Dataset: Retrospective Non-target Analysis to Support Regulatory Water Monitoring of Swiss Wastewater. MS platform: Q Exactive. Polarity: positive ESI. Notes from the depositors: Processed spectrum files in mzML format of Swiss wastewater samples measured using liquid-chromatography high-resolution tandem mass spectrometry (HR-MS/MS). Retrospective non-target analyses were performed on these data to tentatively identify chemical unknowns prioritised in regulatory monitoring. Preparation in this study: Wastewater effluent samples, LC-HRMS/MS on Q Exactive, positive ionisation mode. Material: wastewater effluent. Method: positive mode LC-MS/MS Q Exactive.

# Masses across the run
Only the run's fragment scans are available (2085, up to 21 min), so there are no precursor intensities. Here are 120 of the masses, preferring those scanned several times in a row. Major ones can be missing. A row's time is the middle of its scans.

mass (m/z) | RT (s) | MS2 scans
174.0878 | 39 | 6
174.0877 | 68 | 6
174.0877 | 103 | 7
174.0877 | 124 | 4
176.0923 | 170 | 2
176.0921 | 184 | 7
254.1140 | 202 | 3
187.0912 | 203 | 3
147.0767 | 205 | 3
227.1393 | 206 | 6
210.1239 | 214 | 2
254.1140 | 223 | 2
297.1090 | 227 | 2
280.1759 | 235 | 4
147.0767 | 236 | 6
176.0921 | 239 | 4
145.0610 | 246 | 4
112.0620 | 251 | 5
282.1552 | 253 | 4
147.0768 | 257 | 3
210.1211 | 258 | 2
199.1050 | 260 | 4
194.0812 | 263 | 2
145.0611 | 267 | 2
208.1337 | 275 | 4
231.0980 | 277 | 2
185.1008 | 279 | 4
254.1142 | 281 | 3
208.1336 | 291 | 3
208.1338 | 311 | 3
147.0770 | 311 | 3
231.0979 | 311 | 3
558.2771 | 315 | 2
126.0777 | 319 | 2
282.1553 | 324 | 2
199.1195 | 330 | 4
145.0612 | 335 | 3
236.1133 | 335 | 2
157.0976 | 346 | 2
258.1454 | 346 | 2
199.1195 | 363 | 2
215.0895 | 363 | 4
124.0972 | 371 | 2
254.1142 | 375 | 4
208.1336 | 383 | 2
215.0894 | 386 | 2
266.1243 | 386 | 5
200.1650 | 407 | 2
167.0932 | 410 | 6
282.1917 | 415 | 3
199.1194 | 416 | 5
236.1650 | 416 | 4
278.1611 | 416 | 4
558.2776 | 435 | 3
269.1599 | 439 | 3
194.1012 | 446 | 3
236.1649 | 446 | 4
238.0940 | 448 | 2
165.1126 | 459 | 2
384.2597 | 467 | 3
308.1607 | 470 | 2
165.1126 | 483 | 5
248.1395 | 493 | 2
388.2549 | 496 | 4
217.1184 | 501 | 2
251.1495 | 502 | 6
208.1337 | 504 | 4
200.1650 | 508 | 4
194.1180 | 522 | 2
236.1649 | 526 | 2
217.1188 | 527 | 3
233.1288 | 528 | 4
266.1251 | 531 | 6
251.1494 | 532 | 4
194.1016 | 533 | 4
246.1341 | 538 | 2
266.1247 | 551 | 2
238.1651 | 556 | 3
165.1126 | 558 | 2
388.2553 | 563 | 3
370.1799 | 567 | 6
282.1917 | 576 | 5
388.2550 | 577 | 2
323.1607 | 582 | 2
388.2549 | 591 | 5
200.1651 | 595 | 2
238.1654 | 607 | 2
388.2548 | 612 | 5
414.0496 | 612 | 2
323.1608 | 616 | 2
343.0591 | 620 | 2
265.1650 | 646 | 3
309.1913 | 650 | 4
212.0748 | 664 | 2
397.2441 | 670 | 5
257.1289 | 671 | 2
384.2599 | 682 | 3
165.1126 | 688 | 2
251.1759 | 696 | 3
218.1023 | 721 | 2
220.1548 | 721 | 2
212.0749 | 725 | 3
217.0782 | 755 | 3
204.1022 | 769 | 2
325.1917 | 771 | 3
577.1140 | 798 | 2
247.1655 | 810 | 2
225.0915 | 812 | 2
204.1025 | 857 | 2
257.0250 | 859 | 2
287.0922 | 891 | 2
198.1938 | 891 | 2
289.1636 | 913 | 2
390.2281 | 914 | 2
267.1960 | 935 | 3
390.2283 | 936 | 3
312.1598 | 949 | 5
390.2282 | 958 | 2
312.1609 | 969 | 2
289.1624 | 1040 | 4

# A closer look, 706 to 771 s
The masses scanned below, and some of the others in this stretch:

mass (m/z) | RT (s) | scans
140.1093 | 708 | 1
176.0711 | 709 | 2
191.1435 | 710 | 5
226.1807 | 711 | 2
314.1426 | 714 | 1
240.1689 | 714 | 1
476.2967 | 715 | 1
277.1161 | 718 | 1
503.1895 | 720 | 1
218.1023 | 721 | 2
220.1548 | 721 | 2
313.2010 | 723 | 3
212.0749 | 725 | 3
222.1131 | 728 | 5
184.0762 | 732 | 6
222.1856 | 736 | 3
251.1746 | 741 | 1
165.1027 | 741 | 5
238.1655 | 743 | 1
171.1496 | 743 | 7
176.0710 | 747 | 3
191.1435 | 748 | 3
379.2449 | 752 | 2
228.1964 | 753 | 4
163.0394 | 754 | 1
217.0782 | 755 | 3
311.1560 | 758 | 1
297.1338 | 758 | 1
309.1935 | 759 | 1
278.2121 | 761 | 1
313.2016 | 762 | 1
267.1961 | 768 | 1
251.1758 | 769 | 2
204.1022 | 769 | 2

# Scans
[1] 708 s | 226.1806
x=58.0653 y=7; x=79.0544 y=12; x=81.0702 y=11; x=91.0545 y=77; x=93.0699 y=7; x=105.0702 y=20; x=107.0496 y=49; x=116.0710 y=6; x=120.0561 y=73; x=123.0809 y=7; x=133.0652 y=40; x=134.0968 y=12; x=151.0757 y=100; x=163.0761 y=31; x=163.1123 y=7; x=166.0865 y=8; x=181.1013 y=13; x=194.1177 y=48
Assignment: Ion formula probably C13H24NO2+. This spectrum alone may not be enough to confirm it.

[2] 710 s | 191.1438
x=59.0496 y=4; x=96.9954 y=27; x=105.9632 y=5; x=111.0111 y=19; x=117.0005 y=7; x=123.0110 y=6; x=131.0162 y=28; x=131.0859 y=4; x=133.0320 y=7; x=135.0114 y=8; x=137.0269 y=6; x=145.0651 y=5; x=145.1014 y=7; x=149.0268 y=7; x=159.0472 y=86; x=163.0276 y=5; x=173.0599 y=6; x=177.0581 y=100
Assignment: Ion formula probably C13H19O+. Some main peaks are unassigned, so the spectrum may be mixed.

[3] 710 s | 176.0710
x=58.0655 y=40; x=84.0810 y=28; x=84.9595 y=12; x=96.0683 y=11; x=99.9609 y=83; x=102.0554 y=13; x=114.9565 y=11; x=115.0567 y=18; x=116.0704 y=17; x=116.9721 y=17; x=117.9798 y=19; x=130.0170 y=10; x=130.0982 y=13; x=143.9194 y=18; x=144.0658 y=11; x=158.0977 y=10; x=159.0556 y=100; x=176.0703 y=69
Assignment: Ion formula probably C10H10NO2+. This spectrum alone may not be enough to confirm it.

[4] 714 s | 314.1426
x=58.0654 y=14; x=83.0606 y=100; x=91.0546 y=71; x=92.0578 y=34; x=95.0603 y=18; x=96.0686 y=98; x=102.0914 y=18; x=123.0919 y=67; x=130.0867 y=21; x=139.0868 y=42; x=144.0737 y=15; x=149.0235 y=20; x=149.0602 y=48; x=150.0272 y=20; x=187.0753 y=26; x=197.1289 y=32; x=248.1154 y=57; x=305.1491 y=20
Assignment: Small ions: 130.0867 C6H12NO2+, 123.0919 C7H11N2+, 102.0914 C5H12NO+, 95.0603 C5H7N2+, 91.0546 C7H7+, 83.0606 C4H7N2+, 58.0654 C3H8N+.

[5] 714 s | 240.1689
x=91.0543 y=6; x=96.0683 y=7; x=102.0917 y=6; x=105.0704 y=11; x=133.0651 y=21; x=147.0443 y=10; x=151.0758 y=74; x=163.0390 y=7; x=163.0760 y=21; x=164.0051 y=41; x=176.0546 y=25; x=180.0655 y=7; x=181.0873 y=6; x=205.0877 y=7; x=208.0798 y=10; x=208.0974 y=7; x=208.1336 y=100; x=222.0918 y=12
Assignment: Small ions: 102.0917 C5H12NO+, 91.0543 C7H7+.

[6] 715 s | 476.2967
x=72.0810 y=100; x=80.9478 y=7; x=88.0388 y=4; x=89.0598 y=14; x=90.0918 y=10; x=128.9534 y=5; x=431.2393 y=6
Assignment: Small ions: 90.0918 C4H12NO+, 89.0598 C4H9O2+, 72.0810 C4H10N+.

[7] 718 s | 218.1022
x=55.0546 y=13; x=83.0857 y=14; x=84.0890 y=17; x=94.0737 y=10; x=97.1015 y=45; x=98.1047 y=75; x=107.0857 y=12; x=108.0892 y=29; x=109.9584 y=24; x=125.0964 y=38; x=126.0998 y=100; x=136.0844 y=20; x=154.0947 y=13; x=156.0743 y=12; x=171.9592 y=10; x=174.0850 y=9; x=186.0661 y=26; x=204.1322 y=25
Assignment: Small ions: 83.0857 C6H11+, 55.0546 C4H7+.

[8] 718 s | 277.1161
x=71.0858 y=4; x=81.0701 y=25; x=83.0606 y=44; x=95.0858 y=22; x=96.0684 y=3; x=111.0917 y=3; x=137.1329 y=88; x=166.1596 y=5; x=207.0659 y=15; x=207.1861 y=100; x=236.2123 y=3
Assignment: Small ions: 95.0858 C7H11+, 83.0606 C4H7N2+, 81.0701 C6H9+.

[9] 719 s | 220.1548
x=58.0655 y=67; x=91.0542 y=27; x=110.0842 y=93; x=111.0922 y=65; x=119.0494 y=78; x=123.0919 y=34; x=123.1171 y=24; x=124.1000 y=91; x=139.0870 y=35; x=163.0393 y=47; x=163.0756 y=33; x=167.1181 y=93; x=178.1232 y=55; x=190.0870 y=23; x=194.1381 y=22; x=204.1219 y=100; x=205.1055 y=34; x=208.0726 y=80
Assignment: Ion formula probably C10H22NO4+. This scan alone may not settle the call. Some main peaks are unassigned, so the spectrum may be mixed.

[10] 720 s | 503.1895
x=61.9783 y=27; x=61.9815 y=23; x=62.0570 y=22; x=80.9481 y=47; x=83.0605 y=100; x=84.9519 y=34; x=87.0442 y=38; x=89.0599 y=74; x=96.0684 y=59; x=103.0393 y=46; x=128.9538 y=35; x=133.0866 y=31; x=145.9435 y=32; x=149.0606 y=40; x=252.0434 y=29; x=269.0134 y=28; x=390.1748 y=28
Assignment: Small ions: 133.0866 C6H13O3+, 103.0393 C4H7O3+, 89.0599 C4H9O2+, 87.0442 C4H7O2+, 83.0605 C4H7N2+.

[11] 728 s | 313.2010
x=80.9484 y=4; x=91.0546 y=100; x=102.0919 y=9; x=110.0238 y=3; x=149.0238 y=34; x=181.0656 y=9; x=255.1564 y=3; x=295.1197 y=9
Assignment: Small ions: 102.0919 C5H12NO+, 91.0546 C7H7+.

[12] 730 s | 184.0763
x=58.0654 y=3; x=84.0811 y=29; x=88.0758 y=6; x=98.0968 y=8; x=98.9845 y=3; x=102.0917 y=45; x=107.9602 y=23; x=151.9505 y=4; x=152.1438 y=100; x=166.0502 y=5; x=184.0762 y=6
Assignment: Small ions: 88.0758 C4H10NO+.

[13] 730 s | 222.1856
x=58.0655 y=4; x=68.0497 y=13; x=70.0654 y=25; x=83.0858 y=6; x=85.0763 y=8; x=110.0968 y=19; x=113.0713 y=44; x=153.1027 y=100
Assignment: Ion C14H24NO+, likely [M+H]+ of C14H23NO; structure open. Some main peaks are unassigned, so the spectrum may be mixed.

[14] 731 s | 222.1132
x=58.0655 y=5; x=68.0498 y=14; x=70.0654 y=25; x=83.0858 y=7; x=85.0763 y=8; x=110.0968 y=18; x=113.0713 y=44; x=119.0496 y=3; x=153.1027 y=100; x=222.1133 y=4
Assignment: Ion formula probably C12H16NO3+. This spectrum alone may not be enough to confirm it. Some main peaks are unassigned, so the spectrum may be mixed.

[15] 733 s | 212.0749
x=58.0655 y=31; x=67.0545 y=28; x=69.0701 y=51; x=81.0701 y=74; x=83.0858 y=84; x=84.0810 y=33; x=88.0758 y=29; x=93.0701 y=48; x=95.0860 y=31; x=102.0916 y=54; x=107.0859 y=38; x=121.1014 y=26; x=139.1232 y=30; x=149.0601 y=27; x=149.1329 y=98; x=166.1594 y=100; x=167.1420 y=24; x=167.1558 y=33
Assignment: Small ions: 121.1014 C9H13+, 107.0859 C8H11+, 95.0860 C7H11+, 93.0701 C7H9+, 88.0758 C4H10NO+, 84.0810 C5H10N+, 83.0858 C6H11+, 81.0701 C6H9+, 69.0701 C5H9+, 67.0545 C5H7+, 58.0655 C3H8N+.

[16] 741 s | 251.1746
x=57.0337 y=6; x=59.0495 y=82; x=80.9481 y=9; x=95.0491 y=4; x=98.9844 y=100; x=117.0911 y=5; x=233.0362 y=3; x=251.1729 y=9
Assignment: Small ions: 59.0495 C3H7O+, 57.0337 C3H5O+.

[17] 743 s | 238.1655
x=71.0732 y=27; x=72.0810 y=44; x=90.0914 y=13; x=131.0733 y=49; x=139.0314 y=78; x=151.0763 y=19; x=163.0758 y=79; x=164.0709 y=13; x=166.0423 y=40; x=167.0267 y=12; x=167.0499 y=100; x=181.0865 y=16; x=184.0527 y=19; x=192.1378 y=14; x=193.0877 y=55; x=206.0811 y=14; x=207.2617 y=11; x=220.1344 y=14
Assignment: Small ions: 90.0914 C4H12NO+, 72.0810 C4H10N+.

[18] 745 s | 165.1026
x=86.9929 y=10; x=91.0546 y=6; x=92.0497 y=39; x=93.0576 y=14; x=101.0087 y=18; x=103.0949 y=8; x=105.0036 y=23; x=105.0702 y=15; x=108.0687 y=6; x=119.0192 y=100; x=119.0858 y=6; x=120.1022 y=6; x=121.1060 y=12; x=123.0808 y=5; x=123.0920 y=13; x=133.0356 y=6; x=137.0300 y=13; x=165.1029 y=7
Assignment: Composition C9H13N2O+; not identified further.

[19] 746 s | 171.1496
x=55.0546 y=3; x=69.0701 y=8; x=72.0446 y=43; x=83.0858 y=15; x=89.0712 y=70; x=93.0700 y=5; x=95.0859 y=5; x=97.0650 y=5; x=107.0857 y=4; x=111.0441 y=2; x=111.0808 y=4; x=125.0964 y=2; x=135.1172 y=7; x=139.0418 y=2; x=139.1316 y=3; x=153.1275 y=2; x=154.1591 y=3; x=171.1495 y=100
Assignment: Ion C9H19N2O+, likely [M+H]+ of C9H18N2O; structure open. Confidence 0.86.
Possible structures for C9H18N2O [M+H]+ (probability):
- 46% 3-Cyclohexyl-1,1-dimethylurea, CN(C)C(=O)NC1CCCCC1
- 54% not listed
Assigned peaks:
- m/z 55.0546 C4H7+
- m/z 69.0701 C5H9+
- m/z 72.0446 C3H6NO+ (loss of C6H13N)
- m/z 83.0858 C6H11+ (loss of C3H8N2O)
- m/z 89.0712 C3H9N2O+ (loss of C6H10)
- m/z 93.0700 C7H9+
- m/z 95.0859 C7H11+ (loss of C2H8N2O)
- m/z 97.0650 C6H9O+ (loss of C3H10N2)
- m/z 107.0857 C8H11+
- m/z 111.0808 C7H11O+ (loss of C2H8N2)
- m/z 171.1495 precursor

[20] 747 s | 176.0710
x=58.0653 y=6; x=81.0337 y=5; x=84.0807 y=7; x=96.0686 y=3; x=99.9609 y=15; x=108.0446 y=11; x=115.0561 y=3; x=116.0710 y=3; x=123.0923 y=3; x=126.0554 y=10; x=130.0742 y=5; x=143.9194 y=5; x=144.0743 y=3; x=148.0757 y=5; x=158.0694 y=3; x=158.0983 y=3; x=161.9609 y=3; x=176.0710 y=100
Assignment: Composition C10H10NO2+; not identified further. This scan alone may not settle the call.

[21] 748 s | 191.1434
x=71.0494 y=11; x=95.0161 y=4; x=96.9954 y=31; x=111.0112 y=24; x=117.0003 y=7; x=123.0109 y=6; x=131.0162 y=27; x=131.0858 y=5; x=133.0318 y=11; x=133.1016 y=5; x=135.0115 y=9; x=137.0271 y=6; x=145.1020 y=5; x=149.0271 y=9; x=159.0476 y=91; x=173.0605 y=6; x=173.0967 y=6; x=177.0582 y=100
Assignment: Ion formula probably C13H19O+. Some main peaks are unassigned, so the spectrum may be mixed.

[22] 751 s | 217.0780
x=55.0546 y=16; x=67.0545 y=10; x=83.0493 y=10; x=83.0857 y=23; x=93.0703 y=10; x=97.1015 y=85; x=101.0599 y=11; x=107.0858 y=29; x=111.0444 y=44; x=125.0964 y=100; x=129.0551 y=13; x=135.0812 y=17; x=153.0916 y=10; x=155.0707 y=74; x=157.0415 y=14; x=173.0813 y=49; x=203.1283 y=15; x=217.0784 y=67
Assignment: Small ions: 155.0707 C8H11O3+, 153.0916 C9H13O2+.

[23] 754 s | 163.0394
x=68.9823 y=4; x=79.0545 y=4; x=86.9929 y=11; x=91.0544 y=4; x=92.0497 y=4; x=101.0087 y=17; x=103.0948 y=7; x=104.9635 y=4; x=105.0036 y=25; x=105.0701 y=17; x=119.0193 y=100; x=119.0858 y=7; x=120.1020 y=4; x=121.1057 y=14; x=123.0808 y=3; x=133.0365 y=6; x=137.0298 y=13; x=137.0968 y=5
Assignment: Ion formula probably C9H7O3+. This spectrum alone may not be enough to confirm it. Some main peaks are unassigned, so the spectrum may be mixed.

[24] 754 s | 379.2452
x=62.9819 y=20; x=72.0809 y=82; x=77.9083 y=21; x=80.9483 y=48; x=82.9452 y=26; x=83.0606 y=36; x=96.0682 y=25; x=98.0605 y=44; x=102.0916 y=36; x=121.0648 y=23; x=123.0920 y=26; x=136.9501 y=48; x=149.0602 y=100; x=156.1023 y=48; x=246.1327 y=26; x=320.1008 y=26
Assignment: Small ions: 156.1023 C8H14NO2+, 123.0920 C7H11N2+, 121.0648 C8H9O+, 102.0916 C5H12NO+, 98.0605 C5H8NO+, 83.0606 C4H7N2+, 72.0809 C4H10N+. Candidate ion formulas, none certain: C17H35N2O7+ 0.31.

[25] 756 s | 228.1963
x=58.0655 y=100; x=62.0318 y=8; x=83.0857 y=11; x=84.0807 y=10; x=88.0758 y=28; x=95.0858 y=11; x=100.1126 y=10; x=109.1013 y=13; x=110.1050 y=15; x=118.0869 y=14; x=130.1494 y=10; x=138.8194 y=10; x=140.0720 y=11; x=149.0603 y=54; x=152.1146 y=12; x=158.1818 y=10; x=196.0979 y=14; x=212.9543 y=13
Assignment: Composition C13H26NO2+; not identified further. This scan alone may not settle the call. Confidence 0.96.
Assigned peaks:
- m/z 58.0655 C3H8N+
- m/z 83.0857 C6H11+
- m/z 84.0807 C5H10N+
- m/z 88.0758 C4H10NO+
- m/z 95.0858 C7H11+
- m/z 100.1126 C6H14N+
- m/z 109.1013 C8H13+
- m/z 118.0869 C5H12NO2+

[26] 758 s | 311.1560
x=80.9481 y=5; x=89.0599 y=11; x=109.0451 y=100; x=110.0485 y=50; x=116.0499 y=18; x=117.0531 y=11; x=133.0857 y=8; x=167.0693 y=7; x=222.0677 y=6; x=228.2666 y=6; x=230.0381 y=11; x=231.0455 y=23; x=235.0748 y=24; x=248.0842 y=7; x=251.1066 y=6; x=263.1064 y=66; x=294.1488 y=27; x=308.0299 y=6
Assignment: Likely N-desmethyl-citalopram, CNCCCC1(c2ccc(F)cc2)OCc2cc(C#N)ccc21 (C19H19FN2O, [M+H]+). Some main peaks are unassigned, so the spectrum may be mixed.

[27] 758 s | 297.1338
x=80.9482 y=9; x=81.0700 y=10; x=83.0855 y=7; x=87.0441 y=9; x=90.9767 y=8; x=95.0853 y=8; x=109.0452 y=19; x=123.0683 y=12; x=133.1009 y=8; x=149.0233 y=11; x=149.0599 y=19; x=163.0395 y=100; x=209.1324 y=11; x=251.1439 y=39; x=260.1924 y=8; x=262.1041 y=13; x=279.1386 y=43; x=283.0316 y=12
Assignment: Small ions: 149.0233 C8H5O3+, 87.0441 C4H7O2+, 83.0855 C6H11+, 81.0700 C6H9+.

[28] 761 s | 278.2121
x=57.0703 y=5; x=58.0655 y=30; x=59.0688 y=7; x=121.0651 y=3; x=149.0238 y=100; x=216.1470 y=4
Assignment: Composition C17H28NO2+; not identified further. Some main peaks are unassigned, so the spectrum may be mixed.

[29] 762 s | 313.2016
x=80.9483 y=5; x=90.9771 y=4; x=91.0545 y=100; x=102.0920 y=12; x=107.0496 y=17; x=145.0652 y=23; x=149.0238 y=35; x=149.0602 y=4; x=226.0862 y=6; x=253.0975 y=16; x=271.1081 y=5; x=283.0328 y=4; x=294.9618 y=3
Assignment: Small ions: 107.0496 C7H7O+, 102.0920 C5H12NO+, 91.0545 C7H7+.

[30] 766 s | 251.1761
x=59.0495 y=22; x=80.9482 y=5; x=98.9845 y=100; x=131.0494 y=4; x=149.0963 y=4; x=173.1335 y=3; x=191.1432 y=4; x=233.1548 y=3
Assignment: Ion formula probably C14H23N2O2+. This spectrum alone may not be enough to confirm it. Some main peaks are unassigned, so the spectrum may be mixed.

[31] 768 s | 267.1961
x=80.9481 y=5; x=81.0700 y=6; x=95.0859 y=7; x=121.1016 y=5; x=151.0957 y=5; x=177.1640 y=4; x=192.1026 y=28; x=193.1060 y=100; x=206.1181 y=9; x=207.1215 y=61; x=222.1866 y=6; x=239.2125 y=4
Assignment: Ion formula probably C16H27O3+. This spectrum alone may not be enough to confirm it. Some main peaks are unassigned, so the spectrum may be mixed.

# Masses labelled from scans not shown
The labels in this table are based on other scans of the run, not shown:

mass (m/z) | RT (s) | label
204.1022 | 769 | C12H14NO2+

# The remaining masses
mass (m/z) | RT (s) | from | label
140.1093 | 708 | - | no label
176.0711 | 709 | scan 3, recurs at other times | tentatively C10H10NO2+ (perhaps background, or a peak's tail)
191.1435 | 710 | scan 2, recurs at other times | tentatively C13H19O+ (the spectrum may be mixed) (perhaps background, or a peak's tail)
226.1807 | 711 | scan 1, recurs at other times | tentatively C13H24NO2+ (perhaps background, or a peak's tail)
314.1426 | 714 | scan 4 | no label
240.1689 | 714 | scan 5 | no label
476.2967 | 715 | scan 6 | no label
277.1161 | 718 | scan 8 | no label
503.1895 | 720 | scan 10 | no label
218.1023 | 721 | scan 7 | no label
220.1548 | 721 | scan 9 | tentatively C10H22NO4+ (the spectrum may be mixed)
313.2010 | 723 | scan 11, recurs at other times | no label (perhaps background, or a peak's tail)
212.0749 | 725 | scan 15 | no label
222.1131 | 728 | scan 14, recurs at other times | tentatively C12H16NO3+ (the spectrum may be mixed) (perhaps background, or a peak's tail)
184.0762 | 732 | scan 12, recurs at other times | no label (perhaps background, or a peak's tail)
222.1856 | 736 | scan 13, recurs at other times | probably C14H23NO [M+H]+ (the spectrum may be mixed) (perhaps background, or a peak's tail)
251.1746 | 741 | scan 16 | no label
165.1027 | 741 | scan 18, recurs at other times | probably C9H13N2O+ (perhaps background, or a peak's tail)
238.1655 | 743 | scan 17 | no label
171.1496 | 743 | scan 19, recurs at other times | probably C9H18N2O [M+H]+ (perhaps background, or a peak's tail)
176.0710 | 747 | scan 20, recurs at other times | probably C10H10NO2+ (perhaps background, or a peak's tail)
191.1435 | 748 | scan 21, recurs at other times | tentatively C13H19O+ (the spectrum may be mixed) (perhaps background, or a peak's tail)
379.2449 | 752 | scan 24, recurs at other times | no label (perhaps background, or a peak's tail)
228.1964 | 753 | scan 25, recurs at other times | probably C13H26NO2+ (perhaps background, or a peak's tail)
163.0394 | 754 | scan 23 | tentatively C9H7O3+ (the spectrum may be mixed)
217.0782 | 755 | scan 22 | no label
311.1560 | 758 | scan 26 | likely N-desmethyl-citalopram, C19H19FN2O [M+H]+ (the spectrum may be mixed)
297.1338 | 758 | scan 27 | no label
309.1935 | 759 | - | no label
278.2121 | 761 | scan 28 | probably C17H28NO2+ (the spectrum may be mixed)
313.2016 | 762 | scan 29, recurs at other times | no label (perhaps background, or a peak's tail)
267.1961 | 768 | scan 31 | tentatively C16H27O3+ (the spectrum may be mixed)
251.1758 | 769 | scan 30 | tentatively C14H23N2O2+ (the spectrum may be mixed)